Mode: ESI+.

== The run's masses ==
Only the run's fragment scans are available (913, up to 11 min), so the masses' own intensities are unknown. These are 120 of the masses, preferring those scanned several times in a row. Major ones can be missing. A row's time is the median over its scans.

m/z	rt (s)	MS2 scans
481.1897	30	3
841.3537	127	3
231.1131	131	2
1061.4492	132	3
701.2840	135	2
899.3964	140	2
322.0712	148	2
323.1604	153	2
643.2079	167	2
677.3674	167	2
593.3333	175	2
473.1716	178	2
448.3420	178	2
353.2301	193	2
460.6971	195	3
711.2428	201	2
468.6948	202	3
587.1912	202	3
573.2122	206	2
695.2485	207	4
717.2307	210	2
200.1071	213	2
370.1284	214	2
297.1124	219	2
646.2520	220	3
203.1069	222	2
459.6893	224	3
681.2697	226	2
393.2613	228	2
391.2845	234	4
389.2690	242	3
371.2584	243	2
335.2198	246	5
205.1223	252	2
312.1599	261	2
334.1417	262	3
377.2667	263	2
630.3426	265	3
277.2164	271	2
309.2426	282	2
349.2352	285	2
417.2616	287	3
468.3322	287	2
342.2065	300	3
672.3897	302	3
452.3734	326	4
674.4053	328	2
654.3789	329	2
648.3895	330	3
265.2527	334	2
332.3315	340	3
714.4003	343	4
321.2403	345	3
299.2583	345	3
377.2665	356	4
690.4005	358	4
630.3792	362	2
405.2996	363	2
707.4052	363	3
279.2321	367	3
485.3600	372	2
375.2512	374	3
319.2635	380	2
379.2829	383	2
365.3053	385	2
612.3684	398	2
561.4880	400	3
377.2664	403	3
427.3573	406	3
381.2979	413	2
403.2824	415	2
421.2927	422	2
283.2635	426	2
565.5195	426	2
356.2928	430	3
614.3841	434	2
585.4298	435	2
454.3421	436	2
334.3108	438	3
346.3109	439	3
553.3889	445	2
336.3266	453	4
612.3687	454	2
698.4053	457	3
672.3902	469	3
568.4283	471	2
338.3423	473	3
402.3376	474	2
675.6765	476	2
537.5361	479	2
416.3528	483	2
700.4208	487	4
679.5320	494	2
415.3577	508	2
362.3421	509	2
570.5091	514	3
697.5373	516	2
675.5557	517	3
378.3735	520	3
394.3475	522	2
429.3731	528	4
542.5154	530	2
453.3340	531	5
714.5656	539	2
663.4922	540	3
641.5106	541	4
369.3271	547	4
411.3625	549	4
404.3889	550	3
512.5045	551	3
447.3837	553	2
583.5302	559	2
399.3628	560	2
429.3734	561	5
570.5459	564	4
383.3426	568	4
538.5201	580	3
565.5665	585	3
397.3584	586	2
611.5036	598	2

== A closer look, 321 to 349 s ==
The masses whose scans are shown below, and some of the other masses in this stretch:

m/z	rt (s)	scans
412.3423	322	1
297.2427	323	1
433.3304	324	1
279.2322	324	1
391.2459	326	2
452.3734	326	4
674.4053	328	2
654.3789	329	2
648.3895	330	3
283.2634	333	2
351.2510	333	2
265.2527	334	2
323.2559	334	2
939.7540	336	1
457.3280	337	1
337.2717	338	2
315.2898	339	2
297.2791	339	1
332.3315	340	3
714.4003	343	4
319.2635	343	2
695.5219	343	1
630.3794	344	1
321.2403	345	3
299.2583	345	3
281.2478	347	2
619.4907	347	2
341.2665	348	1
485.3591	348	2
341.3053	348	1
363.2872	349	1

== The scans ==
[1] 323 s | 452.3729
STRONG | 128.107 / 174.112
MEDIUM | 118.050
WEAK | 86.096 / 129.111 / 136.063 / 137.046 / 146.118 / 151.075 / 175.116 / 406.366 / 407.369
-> Ranked ion formulas (unconfirmed): C27H50NO4+ 0.77. Top candidate: [M+H]+ of C27H49NO4. If C27H50NO4+: fragments: 174.112 C8H16NO3+, 151.075 C9H11O2+, 146.118 C7H16NO2+, 128.107 C7H14NO+, 118.050 C4H8NO3+, 86.096 C5H12N+.

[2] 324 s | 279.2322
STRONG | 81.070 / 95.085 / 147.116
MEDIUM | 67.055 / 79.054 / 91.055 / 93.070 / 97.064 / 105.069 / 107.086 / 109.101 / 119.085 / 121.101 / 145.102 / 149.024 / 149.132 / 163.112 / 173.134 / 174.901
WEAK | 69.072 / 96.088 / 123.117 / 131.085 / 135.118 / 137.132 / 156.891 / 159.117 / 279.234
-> The ion is C18H31O2+. Estimated probability 1.00.
Assigned peaks:
  67.055 C5H7+
  79.054 C6H7+
  81.070 C6H9+
  91.055 C7H7+
  93.070 C7H9+
  95.085 C7H11+
  97.064 C6H9O+
  107.086 C8H11+
  109.101 C8H13+
  119.085 C9H11+
  121.101 C9H13+
  123.117 C9H15+
  131.085 C10H11+
  137.132 C10H17+
  145.102 C11H13+
  147.116 C11H15+
  149.132 C11H17+
  163.112 C11H15O+
  279.234 C18H31O2+ (precursor)

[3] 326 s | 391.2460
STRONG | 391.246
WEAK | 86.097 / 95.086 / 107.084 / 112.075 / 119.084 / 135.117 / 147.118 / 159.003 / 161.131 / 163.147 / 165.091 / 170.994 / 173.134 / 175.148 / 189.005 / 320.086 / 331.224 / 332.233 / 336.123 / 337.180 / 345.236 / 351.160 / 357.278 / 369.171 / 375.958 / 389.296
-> Fragments with one fitting formula: 135.117 C10H15+, 112.075 C6H10NO+, 95.086 C7H11+.

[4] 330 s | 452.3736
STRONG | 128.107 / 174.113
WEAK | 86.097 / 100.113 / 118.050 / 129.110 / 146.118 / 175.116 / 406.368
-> Precursor ion composition C27H50NO4+; no structure assigned.
Assigned peaks:
  118.050 C4H8NO3+
  128.107 C7H14NO+
  146.118 C7H16NO2+
  174.113 C8H16NO3+

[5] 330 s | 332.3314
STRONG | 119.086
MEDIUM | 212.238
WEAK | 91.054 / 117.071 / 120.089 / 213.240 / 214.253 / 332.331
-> The ion is C23H42N+. Estimated probability 1.00.
Assigned peaks:
  91.054 C7H7+
  119.086 C9H11+
  212.238 C14H30N+
  332.331 C23H42N+ (precursor)

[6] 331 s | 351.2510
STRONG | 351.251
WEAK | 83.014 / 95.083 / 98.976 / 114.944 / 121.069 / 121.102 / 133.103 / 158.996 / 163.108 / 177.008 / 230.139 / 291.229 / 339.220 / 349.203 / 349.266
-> Tentative composition C19H36NaO4+. Another ion of the same compound would help confirm this.

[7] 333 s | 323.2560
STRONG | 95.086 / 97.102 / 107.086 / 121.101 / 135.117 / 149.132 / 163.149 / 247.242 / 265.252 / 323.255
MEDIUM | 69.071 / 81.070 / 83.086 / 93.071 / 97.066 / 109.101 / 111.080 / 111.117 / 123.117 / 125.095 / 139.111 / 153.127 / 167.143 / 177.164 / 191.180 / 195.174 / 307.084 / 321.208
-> Tentative composition C18H36NaO3+. Estimated probability 0.75.
Assigned peaks:
  81.070 C6H9+
  83.086 C6H11+
  93.071 C7H9+
  95.086 C7H11+
  97.066 C6H9O+
  97.102 C7H13+
  107.086 C8H11+
  109.101 C8H13+
  111.080 C7H11O+
  111.117 C8H15+
  121.101 C9H13+
  123.117 C9H15+
  125.095 C8H13O+
  135.117 C10H15+
  139.111 C9H15O+
  149.132 C11H17+
  153.127 C10H17O+
  163.149 C12H19+
  167.143 C11H19O+
  177.164 C13H21+
  195.174 C13H23O+
  247.242 C18H31+
  265.252 C18H33O+
  323.255 C18H36NaO3+ (precursor)
Structure candidates for C18H36O3 [M+Na]+, most likely first:
  18-hydroxyoctadecanoic acid, O=C(O)CCCCCCCCCCCCCCCCCO: 0.24
  10(S)-Hydroxyoctadecanoic acid, CCCCCCCCC(O)CCCCCCCCC(=O)O: 0.11
  9-hydroxy-octadecanoate, CCCCCCCCCC(O)CCCCCCCC(=O)O: 0.04
  11-Hydroxystearic acid, CCCCCCCC(O)CCCCCCCCCC(=O)O: 0.04
  not listed: 0.57

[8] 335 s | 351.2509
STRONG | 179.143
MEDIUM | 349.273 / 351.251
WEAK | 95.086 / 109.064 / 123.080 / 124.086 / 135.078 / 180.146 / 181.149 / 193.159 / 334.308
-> The ion is C19H36NaO4+. Another ion of the same compound would help confirm this. Estimated probability 0.95.
Assigned peaks:
  95.086 C7H11+
  109.064 C7H9O+
  123.080 C8H11O+
  179.143 C12H19O+
  193.159 C13H21O+
  351.251 C19H36NaO4+ (precursor)

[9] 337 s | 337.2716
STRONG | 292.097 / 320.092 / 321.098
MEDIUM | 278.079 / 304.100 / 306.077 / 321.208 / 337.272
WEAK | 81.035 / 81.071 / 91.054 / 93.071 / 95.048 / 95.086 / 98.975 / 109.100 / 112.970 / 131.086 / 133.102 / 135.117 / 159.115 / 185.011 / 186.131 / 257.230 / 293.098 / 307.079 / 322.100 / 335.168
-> The ion is C19H38NaO3+. Another ion of the same compound would help confirm this. Much of the strong signal is not assigned to this ion.

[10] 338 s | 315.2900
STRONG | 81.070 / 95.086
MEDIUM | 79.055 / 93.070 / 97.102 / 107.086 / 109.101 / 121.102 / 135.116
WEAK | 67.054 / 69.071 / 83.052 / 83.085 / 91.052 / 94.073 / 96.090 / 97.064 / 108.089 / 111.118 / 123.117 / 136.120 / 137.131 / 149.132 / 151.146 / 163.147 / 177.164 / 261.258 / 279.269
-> Ion C19H39O3+, likely [M+H]+ of C19H38O3; structure open. Estimated probability 0.95.
Assigned peaks:
  67.054 C5H7+
  79.055 C6H7+
  81.070 C6H9+
  83.085 C6H11+
  93.070 C7H9+
  95.086 C7H11+
  97.102 C7H13+
  107.086 C8H11+
  109.101 C8H13+
  121.102 C9H13+
  123.117 C9H15+
  135.116 C10H15+
  149.132 C11H17+
  261.258 C19H33+ (3 H2O lost)
  279.269 C19H35O+ (2 H2O lost)

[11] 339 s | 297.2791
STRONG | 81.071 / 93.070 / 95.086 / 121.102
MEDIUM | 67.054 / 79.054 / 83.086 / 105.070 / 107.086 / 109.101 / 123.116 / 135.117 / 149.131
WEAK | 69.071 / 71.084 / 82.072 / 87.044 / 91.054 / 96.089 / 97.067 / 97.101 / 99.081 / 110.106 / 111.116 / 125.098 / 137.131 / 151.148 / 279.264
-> Appears at about the same time as scan 10, and the two masses fit one molecule, C19H38O3, as [M+H]+ there and [M+H-H2O]+ here. The ion is then C19H37O2+.
Assigned peaks:
  67.054 C5H7+
  79.054 C6H7+
  81.071 C6H9+
  83.086 C6H11+
  87.044 C4H7O2+
  91.054 C7H7+
  93.070 C7H9+
  95.086 C7H11+
  97.101 C7H13+
  99.081 C6H11O+
  105.070 C8H9+
  107.086 C8H11+
  109.101 C8H13+
  111.116 C8H15+
  121.102 C9H13+
  123.116 C9H15+
  135.117 C10H15+
  151.148 C11H19+

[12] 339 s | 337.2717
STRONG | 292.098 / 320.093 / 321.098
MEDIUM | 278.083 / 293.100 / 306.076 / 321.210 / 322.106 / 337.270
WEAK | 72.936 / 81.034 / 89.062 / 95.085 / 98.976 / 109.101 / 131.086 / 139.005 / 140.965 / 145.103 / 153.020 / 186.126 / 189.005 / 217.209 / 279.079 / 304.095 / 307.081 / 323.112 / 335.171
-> Comes out with scan 10, and together they fit one molecule, C19H38O3, as [M+H]+ there and [M+Na]+ here. The ion is then C19H38NaO3+.

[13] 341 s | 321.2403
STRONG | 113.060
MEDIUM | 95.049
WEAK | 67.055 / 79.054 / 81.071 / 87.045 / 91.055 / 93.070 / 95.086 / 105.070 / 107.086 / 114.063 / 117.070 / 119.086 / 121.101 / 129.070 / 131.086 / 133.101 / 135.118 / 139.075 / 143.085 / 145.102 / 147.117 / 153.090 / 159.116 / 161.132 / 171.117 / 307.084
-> Ion C18H34NaO3+, likely [M+Na]+ of C18H34O3; structure open. Another ion of the same compound would help confirm this. Estimated probability 0.75.
Assigned peaks:
  81.071 C6H9+
  91.055 C7H7+
  93.070 C7H9+
  95.049 C6H7O+
  95.086 C7H11+
  105.070 C8H9+
  107.086 C8H11+
  113.060 C6H9O2+
  117.070 C9H9+
  119.086 C9H11+
  121.101 C9H13+
  131.086 C10H11+
  133.101 C10H13+
  135.118 C10H15+
  139.075 C8H11O2+
  145.102 C11H13+
  147.117 C11H15+
  159.116 C12H15+

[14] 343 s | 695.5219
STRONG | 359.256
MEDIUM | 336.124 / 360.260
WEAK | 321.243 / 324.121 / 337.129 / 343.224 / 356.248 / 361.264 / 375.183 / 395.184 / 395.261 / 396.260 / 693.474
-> Tentative composition C42H72NaO6+. Estimated probability 0.75.
Assigned peaks:
  321.243 C20H33O3+
  359.256 C21H36NaO3+

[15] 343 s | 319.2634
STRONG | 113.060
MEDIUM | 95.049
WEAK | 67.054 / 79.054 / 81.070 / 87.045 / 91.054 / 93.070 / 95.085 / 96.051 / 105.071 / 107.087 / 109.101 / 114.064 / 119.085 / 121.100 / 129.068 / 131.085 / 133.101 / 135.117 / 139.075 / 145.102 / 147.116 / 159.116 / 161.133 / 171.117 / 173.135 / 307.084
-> The ion is C21H35O2+. Estimated probability 0.98.
Assigned peaks:
  67.054 C5H7+
  79.054 C6H7+
  81.070 C6H9+
  87.045 C4H7O2+
  91.054 C7H7+
  93.070 C7H9+
  95.049 C6H7O+
  95.085 C7H11+
  105.071 C8H9+
  113.060 C6H9O2+
  119.085 C9H11+
  131.085 C10H11+
  133.101 C10H13+
  135.117 C10H15+
  139.075 C8H11O2+
  145.102 C11H13+
  147.116 C11H15+

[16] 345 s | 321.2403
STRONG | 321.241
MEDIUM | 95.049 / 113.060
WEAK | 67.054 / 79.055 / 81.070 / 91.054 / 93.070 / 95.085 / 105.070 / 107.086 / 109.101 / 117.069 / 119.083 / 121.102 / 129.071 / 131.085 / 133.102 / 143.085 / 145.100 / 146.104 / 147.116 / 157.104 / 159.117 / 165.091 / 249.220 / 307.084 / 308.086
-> Ion C18H34NaO3+, likely [M+Na]+ of C18H34O3; structure open. Another ion of the same compound would help confirm this. Estimated probability 0.76.
Assigned peaks:
  67.054 C5H7+
  79.055 C6H7+
  81.070 C6H9+
  91.054 C7H7+
  93.070 C7H9+
  95.049 C6H7O+
  95.085 C7H11+
  105.070 C8H9+
  107.086 C8H11+
  109.101 C8H13+
  113.060 C6H9O2+
  121.102 C9H13+
  131.085 C10H11+
  133.102 C10H13+
  147.116 C11H15+
  159.117 C12H15+
  249.220 C15H30NaO+ (C3H4O2 lost)
  321.241 C18H34NaO3+ (precursor)

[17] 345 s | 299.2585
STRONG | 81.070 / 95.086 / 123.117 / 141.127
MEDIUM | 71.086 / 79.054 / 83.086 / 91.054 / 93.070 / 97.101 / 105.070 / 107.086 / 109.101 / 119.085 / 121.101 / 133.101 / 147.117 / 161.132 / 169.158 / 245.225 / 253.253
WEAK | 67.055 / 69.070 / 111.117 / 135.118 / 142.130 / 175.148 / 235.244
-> Elutes with scan 13, and the two masses fit one molecule, C18H34O3, as [M+Na]+ there and [M+H]+ here. Tentatively 10-Oxooctadecanoic acid, CCCCCCCCC(=O)CCCCCCCCC(=O)O (C18H34O3, [M+H]+). Estimated probability 0.65. Likely class: Fatty Acyls.
Assigned peaks:
  67.055 C5H7+
  69.070 C5H9+
  71.086 C5H11+
  79.054 C6H7+
  81.070 C6H9+
  83.086 C6H11+
  91.054 C7H7+
  93.070 C7H9+
  95.086 C7H11+
  97.101 C7H13+
  105.070 C8H9+
  107.086 C8H11+
  109.101 C8H13+
  111.117 C8H15+
  119.085 C9H11+
  121.101 C9H13+
  123.117 C9H15+
  133.101 C10H13+
  135.118 C10H15+
  141.127 C9H17O+
  147.117 C11H15+
  161.132 C12H17+
  253.253 C17H33O+ (CH2O2 lost)
Structure candidates for C18H34O3 [M+H]+, most likely first:
  10-Oxooctadecanoic acid, CCCCCCCCC(=O)CCCCCCCCC(=O)O: 0.65
  not listed: 0.35

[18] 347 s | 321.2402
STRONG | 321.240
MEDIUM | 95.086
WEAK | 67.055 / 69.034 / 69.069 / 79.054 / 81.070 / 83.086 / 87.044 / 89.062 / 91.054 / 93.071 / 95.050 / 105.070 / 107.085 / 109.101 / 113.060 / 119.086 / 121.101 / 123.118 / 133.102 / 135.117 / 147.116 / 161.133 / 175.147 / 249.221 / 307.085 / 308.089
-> Comes out with scan 17, and together they fit one molecule, C18H34O3, as [M+H]+ there and [M+Na]+ here. The ion is then C18H34NaO3+.
Assigned peaks:
  67.055 C5H7+
  69.034 C4H5O+
  79.054 C6H7+
  81.070 C6H9+
  83.086 C6H11+
  87.044 C4H7O2+
  91.054 C7H7+
  93.071 C7H9+
  95.050 C6H7O+
  95.086 C7H11+
  105.070 C8H9+
  107.085 C8H11+
  109.101 C8H13+
  113.060 C6H9O2+
  119.086 C9H11+
  121.101 C9H13+
  123.118 C9H15+
  133.102 C10H13+
  135.117 C10H15+
  161.133 C12H17+
  249.221 C17H29O+
  321.240 C18H34NaO3+ (precursor)
Structure candidates for C18H34O3 [M+Na]+, most likely first:
  rosaprostol, CCCCCCC1CCC(O)C1CCCCCCC(=O)O: 0.06
  not listed: 0.94

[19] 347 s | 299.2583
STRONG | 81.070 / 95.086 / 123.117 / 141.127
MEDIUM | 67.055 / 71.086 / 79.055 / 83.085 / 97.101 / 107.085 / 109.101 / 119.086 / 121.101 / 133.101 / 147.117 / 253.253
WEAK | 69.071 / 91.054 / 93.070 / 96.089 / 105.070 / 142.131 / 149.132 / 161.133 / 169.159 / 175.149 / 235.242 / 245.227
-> Elutes with scan 13, and the two masses fit one molecule, C18H34O3, as [M+Na]+ there and [M+H]+ here. Tentatively 10-Oxooctadecanoic acid, CCCCCCCCC(=O)CCCCCCCCC(=O)O (C18H34O3, [M+H]+). Estimated probability 0.65. Likely class: Fatty Acyls.
Assigned peaks:
  67.055 C5H7+
  71.086 C5H11+
  79.055 C6H7+
  81.070 C6H9+
  83.085 C6H11+
  91.054 C7H7+
  93.070 C7H9+
  95.086 C7H11+
  97.101 C7H13+
  105.070 C8H9+
  107.085 C8H11+
  109.101 C8H13+
  119.086 C9H11+
  121.101 C9H13+
  123.117 C9H15+
  133.101 C10H13+
  141.127 C9H17O+
  147.117 C11H15+
  149.132 C11H17+
  161.133 C12H17+
  169.159 C11H21O+
  235.242 C17H31+ (CH2O2 + H2O lost)
  245.227 C18H29+ (3 H2O lost)
  253.253 C17H33O+ (CH2O2 lost)
Structure candidates for C18H34O3 [M+H]+, most likely first:
  10-Oxooctadecanoic acid, CCCCCCCCC(=O)CCCCCCCCC(=O)O: 0.65
  not listed: 0.35

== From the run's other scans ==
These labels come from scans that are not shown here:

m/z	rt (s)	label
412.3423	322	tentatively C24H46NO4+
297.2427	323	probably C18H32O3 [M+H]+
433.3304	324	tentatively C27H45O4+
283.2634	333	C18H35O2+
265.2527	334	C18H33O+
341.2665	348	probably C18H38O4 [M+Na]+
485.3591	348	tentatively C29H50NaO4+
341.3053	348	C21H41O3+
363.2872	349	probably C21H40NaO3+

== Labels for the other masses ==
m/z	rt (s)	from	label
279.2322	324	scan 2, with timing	probably [M+H-H2O]+ of the molecule that gives 297.2427 (C18H32O3)
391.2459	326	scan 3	no label
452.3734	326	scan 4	C27H50NO4+
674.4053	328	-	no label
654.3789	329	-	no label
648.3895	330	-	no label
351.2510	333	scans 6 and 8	tentatively C19H36NaO4+
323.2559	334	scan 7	tentatively C18H36NaO3+
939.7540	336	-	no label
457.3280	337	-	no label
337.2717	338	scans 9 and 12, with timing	probably [M+Na]+ of the molecule that gives 315.2898 (C19H38O3)
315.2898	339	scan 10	probably C19H38O3 [M+H]+
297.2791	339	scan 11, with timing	probably [M+H-H2O]+ of the molecule that gives 315.2898 (C19H38O3)
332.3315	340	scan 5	C23H42N+
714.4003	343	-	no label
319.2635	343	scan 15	C21H35O2+
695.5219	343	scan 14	tentatively C42H72NaO6+
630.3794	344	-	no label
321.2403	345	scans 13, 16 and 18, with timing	probably [M+Na]+ of the molecule that gives 299.2583 (tentatively 10-Oxooctadecanoic acid)
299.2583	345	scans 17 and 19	tentatively 10-Oxooctadecanoic acid, C18H34O3 [M+H]+
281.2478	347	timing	probably [M+H-H2O]+ of the molecule that gives 299.2583 (tentatively 10-Oxooctadecanoic acid)
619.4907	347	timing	probably [2M+Na]+ of the molecule that gives 299.2583 (tentatively 10-Oxooctadecanoic acid)

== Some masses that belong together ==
- At 323 s, 2 masses probably come from one molecule, C18H32O3: 297.2427 [M+H]+ and 279.2322 [M+H-H2O]+.
- At 339 s, 3 masses probably come from one molecule, C19H38O3: 315.2898 [M+H]+, 337.2717 [M+Na]+ and 297.2791 [M+H-H2O]+.
- At 345 s, 4 masses probably come from one molecule, tentatively 10-Oxooctadecanoic acid (C18H34O3): 299.2583 [M+H]+, 321.2403 [M+Na]+, 281.2478 [M+H-H2O]+ and 619.4907 [2M+Na]+.